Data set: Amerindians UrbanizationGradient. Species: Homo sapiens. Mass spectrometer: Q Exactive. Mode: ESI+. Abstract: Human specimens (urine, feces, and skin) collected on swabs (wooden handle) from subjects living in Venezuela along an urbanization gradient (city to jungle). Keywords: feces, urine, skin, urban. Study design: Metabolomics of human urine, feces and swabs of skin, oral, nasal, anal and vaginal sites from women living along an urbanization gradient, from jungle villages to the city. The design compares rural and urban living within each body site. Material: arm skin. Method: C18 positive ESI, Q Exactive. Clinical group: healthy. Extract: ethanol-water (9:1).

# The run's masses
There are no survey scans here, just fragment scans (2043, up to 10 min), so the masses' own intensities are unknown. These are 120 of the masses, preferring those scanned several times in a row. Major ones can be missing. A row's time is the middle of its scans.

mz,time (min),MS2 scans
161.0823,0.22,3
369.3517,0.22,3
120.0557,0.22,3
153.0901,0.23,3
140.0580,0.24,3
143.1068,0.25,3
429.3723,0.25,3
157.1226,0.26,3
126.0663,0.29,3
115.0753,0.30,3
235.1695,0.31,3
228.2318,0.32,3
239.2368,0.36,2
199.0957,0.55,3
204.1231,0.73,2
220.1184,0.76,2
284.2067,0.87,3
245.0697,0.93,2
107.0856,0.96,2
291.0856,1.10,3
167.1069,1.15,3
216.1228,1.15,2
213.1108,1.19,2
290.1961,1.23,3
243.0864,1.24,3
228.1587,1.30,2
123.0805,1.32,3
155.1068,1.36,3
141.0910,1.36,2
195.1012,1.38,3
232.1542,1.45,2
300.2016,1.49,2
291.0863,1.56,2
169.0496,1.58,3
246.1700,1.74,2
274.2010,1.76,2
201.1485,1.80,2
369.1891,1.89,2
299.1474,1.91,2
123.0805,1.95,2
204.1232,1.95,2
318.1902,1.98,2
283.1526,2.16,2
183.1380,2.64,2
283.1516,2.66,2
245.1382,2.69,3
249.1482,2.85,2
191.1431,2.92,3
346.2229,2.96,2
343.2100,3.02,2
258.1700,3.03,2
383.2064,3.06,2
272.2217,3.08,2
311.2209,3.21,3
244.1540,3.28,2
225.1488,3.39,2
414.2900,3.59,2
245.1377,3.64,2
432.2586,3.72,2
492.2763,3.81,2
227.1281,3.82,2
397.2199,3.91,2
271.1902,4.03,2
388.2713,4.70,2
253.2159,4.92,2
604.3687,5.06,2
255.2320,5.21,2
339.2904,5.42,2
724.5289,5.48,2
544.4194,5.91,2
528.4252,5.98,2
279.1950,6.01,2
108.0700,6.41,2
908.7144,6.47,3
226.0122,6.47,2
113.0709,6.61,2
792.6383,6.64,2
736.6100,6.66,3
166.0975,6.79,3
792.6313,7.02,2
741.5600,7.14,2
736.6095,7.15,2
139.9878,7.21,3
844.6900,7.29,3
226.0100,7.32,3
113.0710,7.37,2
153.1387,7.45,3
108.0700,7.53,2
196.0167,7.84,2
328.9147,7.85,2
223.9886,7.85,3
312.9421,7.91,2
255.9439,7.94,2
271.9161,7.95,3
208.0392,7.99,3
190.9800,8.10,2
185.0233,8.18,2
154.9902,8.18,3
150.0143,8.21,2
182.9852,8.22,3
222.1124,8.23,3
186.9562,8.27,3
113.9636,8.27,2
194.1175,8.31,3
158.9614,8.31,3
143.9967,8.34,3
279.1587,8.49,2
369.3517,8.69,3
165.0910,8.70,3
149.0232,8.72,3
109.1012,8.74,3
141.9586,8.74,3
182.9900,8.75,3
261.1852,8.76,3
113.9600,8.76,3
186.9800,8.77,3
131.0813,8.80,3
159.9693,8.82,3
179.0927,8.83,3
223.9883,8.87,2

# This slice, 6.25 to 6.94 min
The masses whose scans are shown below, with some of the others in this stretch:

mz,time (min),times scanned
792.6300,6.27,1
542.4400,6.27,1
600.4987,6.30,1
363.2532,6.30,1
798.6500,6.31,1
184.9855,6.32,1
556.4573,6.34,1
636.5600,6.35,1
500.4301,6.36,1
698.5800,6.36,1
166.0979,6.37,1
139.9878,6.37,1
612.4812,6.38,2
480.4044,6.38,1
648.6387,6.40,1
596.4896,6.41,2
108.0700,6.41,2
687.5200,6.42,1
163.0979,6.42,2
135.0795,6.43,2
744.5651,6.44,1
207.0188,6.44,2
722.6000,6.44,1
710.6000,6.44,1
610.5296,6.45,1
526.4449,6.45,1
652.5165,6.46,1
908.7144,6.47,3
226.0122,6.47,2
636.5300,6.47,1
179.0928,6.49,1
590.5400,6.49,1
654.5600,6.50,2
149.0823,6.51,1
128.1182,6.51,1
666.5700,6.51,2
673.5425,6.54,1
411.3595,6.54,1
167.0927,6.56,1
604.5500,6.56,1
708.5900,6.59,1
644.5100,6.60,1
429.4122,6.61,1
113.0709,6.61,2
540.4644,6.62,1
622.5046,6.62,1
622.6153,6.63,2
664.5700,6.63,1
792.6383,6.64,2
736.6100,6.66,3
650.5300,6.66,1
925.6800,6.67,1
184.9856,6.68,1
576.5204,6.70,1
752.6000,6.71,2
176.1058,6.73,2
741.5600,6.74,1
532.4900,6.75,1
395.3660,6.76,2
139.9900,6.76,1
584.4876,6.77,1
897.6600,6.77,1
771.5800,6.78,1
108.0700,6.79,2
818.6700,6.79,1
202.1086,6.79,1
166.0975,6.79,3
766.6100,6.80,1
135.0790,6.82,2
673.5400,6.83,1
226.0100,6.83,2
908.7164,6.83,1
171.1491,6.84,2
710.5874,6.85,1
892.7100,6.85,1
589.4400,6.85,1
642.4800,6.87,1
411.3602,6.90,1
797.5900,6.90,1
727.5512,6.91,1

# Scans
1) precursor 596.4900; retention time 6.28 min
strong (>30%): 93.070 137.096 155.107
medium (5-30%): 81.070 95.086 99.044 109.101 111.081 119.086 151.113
Tentative formulas, best first: C35H66NO6+, score 0.66. If right, neutral C35H62O6, [M+NH4]+. Assuming C35H66NO6+: fragments: 155.107 C9H15O2+, 151.113 C10H15O+, 137.096 C9H13O+, 119.086 C9H11+, 111.081 C7H11O+, 109.101 C8H13+, 99.044 C5H7O2+, 95.086 C7H11+, 93.070 C7H9+, 81.070 C6H9+. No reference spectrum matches.

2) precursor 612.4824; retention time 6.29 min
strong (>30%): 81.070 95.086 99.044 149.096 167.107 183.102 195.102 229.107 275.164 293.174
Best ion formula, uncertain: C35H66NO7+. (p = 0.58).
Peak formulas, by exact mass: 293.174: C17H25O4+ | 275.164: C17H23O3+ | 229.107: C11H17O5+ | 195.102: C11H15O3+ | 183.102: C10H15O3+ | 167.107: C10H15O2+ | 149.096: C10H13O+ | 99.044: C5H7O2+ | 95.086: C7H11+ | 81.070: C6H9+

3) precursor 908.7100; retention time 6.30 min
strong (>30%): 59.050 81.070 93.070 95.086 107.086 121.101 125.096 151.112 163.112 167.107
By mass alone: 163.112 C11H15O+, 107.086 C8H11+, 95.086 C7H11+, 93.070 C7H9+, 81.070 C6H9+, 59.050 C3H7O+. No confident formula. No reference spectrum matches.

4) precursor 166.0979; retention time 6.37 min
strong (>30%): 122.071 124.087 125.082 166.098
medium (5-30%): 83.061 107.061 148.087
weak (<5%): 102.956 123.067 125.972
Ion C8H12N3O+, likely [M+H]+ of C8H11N3O; structure open. (p = 0.89).
Peak formulas, by exact mass: 166.098: C8H12N3O+ precursor | 148.087: C8H10N3+ | 124.087: C6H10N3+ | 122.071: C6H8N3+ | 107.061: C6H7N2+ | 83.061: C4H7N2+
Structure candidates for C8H11N3O [M+H]+, most likely first: N-[(2-methylpyrimidin-4-yl)methyl]acetamide, CC(=O)NCc1ccnc(C)n1, p=0.05 | CC(=O)Cc1cnc(C)nc1N (in silico), p=0.05 | Cc1ncc(CCC=O)c(N)n1 (in silico), p=0.03 | other, p=0.87

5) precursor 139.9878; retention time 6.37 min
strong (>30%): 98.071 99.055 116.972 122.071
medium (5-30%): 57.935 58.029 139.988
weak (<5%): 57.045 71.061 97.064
No confident formula. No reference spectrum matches.

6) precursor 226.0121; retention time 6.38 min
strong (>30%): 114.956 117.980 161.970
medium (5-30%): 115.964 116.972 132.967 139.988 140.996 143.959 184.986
Likely inorganic or metal-containing ion. (p = 0.80)

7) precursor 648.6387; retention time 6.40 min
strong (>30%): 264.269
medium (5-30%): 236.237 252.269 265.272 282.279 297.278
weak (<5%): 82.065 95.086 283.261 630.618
Tentative formulas, best first: C41H82N3O2+, score 0.08. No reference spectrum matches.

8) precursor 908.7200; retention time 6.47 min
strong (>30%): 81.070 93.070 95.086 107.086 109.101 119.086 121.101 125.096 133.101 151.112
Best ion formula, uncertain: C51H99NNaO10+. Another ion of the same compound would help confirm this. (p = 0.61).
Peak formulas, by exact mass: 151.112: C10H15O+ | 119.086: C9H11+ | 109.101: C8H13+ | 107.086: C8H11+ | 95.086: C7H11+ | 93.070: C7H9+ | 81.070: C6H9+

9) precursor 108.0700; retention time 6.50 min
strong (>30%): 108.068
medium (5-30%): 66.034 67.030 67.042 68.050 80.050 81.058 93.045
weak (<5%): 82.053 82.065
By mass alone: 93.045 C5H5N2+, 80.050 C5H6N+, 68.050 C4H6N+, 67.030 C3H3N2+, 66.034 C4H4N+. No confident formula. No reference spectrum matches.

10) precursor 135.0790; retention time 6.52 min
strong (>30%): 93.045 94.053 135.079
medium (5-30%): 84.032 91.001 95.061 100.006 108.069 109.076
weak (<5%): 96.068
Losses from the precursor: HCN to 108.069. By mass alone: 95.061 C5H7N2+, 93.045 C5H5N2+. No confident formula. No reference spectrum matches.

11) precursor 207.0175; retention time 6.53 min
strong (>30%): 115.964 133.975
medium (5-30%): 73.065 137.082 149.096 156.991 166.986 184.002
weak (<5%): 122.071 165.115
Likely inorganic or metal-containing ion. A better scan would help confirm this. (p = 0.78)

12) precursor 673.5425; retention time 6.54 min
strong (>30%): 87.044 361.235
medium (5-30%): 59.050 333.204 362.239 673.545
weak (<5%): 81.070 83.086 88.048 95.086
By mass alone: 87.044 C4H7O2+, 59.050 C3H7O+. No confident formula. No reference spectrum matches.

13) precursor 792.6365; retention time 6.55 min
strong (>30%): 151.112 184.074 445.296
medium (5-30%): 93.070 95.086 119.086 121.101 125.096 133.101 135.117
By mass alone: 151.112 C10H15O+, 135.117 C10H15+, 119.086 C9H11+, 95.086 C7H11+, 93.070 C7H9+. No confident formula. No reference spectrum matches.

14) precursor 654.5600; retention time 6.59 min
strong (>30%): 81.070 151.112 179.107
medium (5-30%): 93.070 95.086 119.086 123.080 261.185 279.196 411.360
By mass alone: 151.112 C10H15O+, 119.086 C9H11+, 95.086 C7H11+, 93.070 C7H9+, 81.070 C6H9+. No confident formula. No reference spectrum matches.

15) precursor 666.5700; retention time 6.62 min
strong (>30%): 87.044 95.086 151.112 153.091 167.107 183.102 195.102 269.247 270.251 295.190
By mass alone: 167.107 C10H15O2+, 151.112 C10H15O+, 95.086 C7H11+, 87.044 C4H7O2+. Tentative formulas, best first: C40H76NO6+, score 0.28. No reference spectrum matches.

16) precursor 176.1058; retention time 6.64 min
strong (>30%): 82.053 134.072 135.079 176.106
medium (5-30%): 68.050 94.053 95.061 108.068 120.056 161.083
By mass alone: 68.050 C4H6N+. No confident formula. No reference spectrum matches.

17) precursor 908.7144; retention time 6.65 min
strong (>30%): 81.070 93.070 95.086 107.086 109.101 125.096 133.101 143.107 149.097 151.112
By mass alone: 151.112 C10H15O+, 149.097 C10H13O+, 109.101 C8H13+, 107.086 C8H11+, 95.086 C7H11+, 93.070 C7H9+, 81.070 C6H9+. No confident formula. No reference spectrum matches.

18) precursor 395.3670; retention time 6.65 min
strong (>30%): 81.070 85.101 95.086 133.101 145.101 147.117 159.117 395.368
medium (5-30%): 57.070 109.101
Ion C29H47+, likely [M+H-2H2O]+ of C29H50O2; structure open. (p = 0.85). Likely class: Steroids and steroid derivatives.
Peak formulas, by exact mass: 395.368: C29H47+ precursor | 159.117: C12H15+ | 147.117: C11H15+ | 145.101: C11H13+ | 109.101: C8H13+ | 95.086: C7H11+ | 85.101: C6H13+ | 81.070: C6H9+ | 57.070: C4H9+

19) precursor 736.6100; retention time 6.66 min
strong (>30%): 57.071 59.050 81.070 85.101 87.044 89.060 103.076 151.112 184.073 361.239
By mass alone: 151.112 C10H15O+, 103.076 C5H11O2+, 89.060 C4H9O2+, 87.044 C4H7O2+, 85.101 C6H13+, 81.070 C6H9+, 59.050 C3H7O+, 57.071 C4H9+. Often a marker: 89.060 (polyethylene glycol unit); isomers are possible. No confident formula. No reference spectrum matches.

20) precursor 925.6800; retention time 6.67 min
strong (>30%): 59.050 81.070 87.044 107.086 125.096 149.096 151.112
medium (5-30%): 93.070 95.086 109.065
By mass alone: 151.112 C10H15O+, 149.096 C10H13O+, 109.065 C7H9O+, 107.086 C8H11+, 95.086 C7H11+, 93.070 C7H9+, 87.044 C4H7O2+, 81.070 C6H9+, 59.050 C3H7O+. No confident formula. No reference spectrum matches.

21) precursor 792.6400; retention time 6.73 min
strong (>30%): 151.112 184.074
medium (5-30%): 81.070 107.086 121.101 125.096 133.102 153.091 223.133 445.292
By mass alone: 151.112 C10H15O+, 107.086 C8H11+, 81.070 C6H9+. No confident formula. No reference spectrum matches.

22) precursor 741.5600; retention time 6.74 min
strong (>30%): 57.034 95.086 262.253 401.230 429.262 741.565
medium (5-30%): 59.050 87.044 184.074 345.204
By mass alone: 95.086 C7H11+, 87.044 C4H7O2+, 59.050 C3H7O+, 57.034 C3H5O+. No confident formula. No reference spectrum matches.

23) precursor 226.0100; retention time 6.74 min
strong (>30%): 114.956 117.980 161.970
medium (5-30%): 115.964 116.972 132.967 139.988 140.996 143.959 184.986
Likely inorganic or metal-containing ion. (p = 0.80)

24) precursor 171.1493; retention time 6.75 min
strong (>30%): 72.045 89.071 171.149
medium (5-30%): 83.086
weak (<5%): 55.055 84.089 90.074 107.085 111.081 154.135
Ion C9H19N2O+, likely [M+H]+ of C9H18N2O; structure open. (p = 0.90).
Peak formulas, by exact mass: 171.149: C9H19N2O+ precursor | 89.071: C3H9N2O+ | 83.086: C6H11+ | 72.045: C3H6NO+ | 55.055: C4H7+
Structure candidates for C9H18N2O [M+H]+, most likely first: 3-Cyclohexyl-1,1-dimethylurea, CN(C)C(=O)NC1CCCCC1, p=0.28 | other, p=0.72

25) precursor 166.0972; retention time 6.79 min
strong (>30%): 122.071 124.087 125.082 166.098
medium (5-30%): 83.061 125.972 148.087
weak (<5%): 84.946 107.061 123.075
Ion C8H12N3O+, likely [M+H]+ of C8H11N3O; structure open. (p = 0.88).
Peak formulas, by exact mass: 166.098: C8H12N3O+ precursor | 148.087: C8H10N3+ | 124.087: C6H10N3+ | 122.071: C6H8N3+ | 107.061: C6H7N2+ | 83.061: C4H7N2+
Structure candidates for C8H11N3O [M+H]+, most likely first: N-[(2-methylpyrimidin-4-yl)methyl]acetamide, CC(=O)NCc1ccnc(C)n1, p=0.05 | CC(=O)Cc1cnc(C)nc1N (in silico), p=0.05 | Cc1ncc(CCC=O)c(N)n1 (in silico), p=0.03 | other, p=0.87

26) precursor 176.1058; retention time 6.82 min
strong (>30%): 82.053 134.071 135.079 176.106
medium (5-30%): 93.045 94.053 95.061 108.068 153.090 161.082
By mass alone: 161.082 C8H9N4+, 134.071 C7H8N3+. No confident formula. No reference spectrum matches.

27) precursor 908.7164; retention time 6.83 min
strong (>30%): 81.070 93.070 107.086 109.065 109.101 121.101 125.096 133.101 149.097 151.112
By mass alone: 151.112 C10H15O+, 149.097 C10H13O+, 109.101 C8H13+, 109.065 C7H9O+, 107.086 C8H11+, 93.070 C7H9+, 81.070 C6H9+. No confident formula. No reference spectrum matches.

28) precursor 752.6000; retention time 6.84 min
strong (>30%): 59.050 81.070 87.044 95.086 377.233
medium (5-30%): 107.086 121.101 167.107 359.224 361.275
By mass alone: 107.086 C8H11+, 95.086 C7H11+, 87.044 C4H7O2+, 81.070 C6H9+, 59.050 C3H7O+. Tentative formulas, best first: C44H82NO8+, score 0.32; C51H78NO3+, score 0.09. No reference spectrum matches.

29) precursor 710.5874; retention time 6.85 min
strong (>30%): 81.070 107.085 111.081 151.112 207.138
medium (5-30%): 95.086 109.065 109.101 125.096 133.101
Tentative formulas, best first: C49H76NO2+, score 0.52. If right, neutral C49H72O2, [M+NH4]+. Assuming C49H76NO2+: assigned product ions: 207.138 C13H19O2+, 151.112 C10H15O+, 111.081 C7H11O+, 109.101 C8H13+, 109.065 C7H9O+, 107.085 C8H11+, 95.086 C7H11+, 81.070 C6H9+. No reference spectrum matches.

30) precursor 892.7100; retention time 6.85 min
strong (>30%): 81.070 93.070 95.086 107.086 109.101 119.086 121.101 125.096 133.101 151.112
By mass alone: 151.112 C10H15O+, 119.086 C9H11+, 109.101 C8H13+, 107.086 C8H11+, 95.086 C7H11+, 93.070 C7H9+, 81.070 C6H9+. No confident formula. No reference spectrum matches.

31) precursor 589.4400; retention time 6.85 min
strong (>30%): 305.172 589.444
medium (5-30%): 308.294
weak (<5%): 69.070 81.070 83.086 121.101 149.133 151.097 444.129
By mass alone: 83.086 C6H11+, 81.070 C6H9+, 69.070 C5H9+. Tentative formulas, best first: C31H61N2O8+, score 0.09. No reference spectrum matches.

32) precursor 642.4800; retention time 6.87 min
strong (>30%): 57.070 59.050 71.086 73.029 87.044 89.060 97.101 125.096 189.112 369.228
Ion C32H68NO11+, likely [M+NH4]+ of C32H64O11; structure open. A better scan would help confirm this. (p = 0.86).
Peak formulas, by exact mass: 189.112: C9H17O4+ | 97.101: C7H13+ | 89.060: C4H9O2+ | 87.044: C4H7O2+ | 73.029: C3H5O2+ | 71.086: C5H11+ | 59.050: C3H7O+ | 57.070: C4H9+
Structure candidates for C32H64O11 [M+NH4]+, most likely first: CCCCCCCCCCCCCOCCOCCOCCOCCOCCOCCOCCOCCOCCOC=O (in silico), p=0.12 | CCCCCCCCCCCCCOCCOCCOCCOCCOCCOCCOCCOCCOCCC(=O)O, p=0.04 | other, p=0.84

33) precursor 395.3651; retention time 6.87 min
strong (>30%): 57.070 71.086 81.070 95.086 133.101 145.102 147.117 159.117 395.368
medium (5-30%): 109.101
Ion C29H47+, likely [M+H-2H2O]+ of C29H50O2; structure open. (p = 0.86). Likely class: Steroids and steroid derivatives.
Peak formulas, by exact mass: 395.368: C29H47+ precursor | 159.117: C12H15+ | 147.117: C11H15+ | 145.102: C11H13+ | 109.101: C8H13+ | 95.086: C7H11+ | 81.070: C6H9+ | 71.086: C5H11+ | 57.070: C4H9+

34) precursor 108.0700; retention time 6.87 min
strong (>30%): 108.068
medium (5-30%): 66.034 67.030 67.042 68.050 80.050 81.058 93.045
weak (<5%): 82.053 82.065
By mass alone: 93.045 C5H5N2+, 80.050 C5H6N+, 68.050 C4H6N+, 67.030 C3H3N2+, 66.034 C4H4N+. No confident formula. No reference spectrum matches.

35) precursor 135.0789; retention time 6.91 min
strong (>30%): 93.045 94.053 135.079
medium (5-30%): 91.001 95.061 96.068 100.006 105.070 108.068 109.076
Losses from the precursor: HCN to 108.068. By mass alone: 105.070 C8H9+, 95.061 C5H7N2+, 93.045 C5H5N2+. No confident formula. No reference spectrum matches.

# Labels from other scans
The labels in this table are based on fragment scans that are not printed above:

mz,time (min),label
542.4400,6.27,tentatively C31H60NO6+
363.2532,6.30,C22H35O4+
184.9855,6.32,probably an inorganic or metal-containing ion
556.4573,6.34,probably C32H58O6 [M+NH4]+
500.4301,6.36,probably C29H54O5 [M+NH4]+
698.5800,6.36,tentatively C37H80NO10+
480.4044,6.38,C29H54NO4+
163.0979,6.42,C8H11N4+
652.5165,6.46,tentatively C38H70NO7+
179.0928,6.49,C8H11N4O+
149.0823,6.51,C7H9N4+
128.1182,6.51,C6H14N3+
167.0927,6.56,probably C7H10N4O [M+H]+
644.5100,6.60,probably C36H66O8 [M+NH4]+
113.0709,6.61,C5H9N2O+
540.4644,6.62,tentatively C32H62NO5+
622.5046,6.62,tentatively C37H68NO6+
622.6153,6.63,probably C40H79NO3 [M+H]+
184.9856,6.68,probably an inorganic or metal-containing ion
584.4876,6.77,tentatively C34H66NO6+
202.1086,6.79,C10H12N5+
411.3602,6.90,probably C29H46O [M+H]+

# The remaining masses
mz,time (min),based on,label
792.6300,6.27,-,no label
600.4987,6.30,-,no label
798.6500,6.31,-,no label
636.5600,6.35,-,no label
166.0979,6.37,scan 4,probably C8H11N3O [M+H]+
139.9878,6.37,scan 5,no label
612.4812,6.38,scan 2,tentatively C35H66NO7+
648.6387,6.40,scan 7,no label
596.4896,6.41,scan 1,no label
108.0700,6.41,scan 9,no label
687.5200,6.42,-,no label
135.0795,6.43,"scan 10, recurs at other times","no label (perhaps background, or a peak's tail)"
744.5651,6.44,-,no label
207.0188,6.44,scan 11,probably an inorganic or metal-containing ion
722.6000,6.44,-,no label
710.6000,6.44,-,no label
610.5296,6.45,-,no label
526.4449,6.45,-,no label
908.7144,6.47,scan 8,tentatively C51H99NNaO10+
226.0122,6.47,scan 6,probably an inorganic or metal-containing ion
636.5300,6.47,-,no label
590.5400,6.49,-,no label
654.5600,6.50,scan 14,no label
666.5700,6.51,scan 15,no label
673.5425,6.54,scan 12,no label
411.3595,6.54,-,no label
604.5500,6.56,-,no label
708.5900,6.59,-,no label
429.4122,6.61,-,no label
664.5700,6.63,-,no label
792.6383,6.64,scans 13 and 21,no label
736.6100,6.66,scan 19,no label
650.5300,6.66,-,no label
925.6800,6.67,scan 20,no label
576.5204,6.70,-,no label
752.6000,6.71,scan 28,no label
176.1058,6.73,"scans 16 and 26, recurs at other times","no label (perhaps background, or a peak's tail)"
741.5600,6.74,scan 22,no label
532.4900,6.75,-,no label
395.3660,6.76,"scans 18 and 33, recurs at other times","probably C29H50O2 [M+H-2H2O]+ (perhaps background, or a peak's tail)"
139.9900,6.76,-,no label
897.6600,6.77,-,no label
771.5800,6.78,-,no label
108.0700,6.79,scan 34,no label
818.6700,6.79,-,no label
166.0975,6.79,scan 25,probably C8H11N3O [M+H]+
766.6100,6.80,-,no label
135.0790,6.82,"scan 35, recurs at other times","no label (perhaps background, or a peak's tail)"
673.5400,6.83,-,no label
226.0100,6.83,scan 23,probably an inorganic or metal-containing ion
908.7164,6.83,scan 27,no label
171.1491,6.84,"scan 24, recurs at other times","probably C9H18N2O [M+H]+ (perhaps background, or a peak's tail)"
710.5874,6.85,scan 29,no label
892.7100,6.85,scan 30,no label
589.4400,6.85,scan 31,no label
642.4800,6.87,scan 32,probably C32H64O11 [M+NH4]+
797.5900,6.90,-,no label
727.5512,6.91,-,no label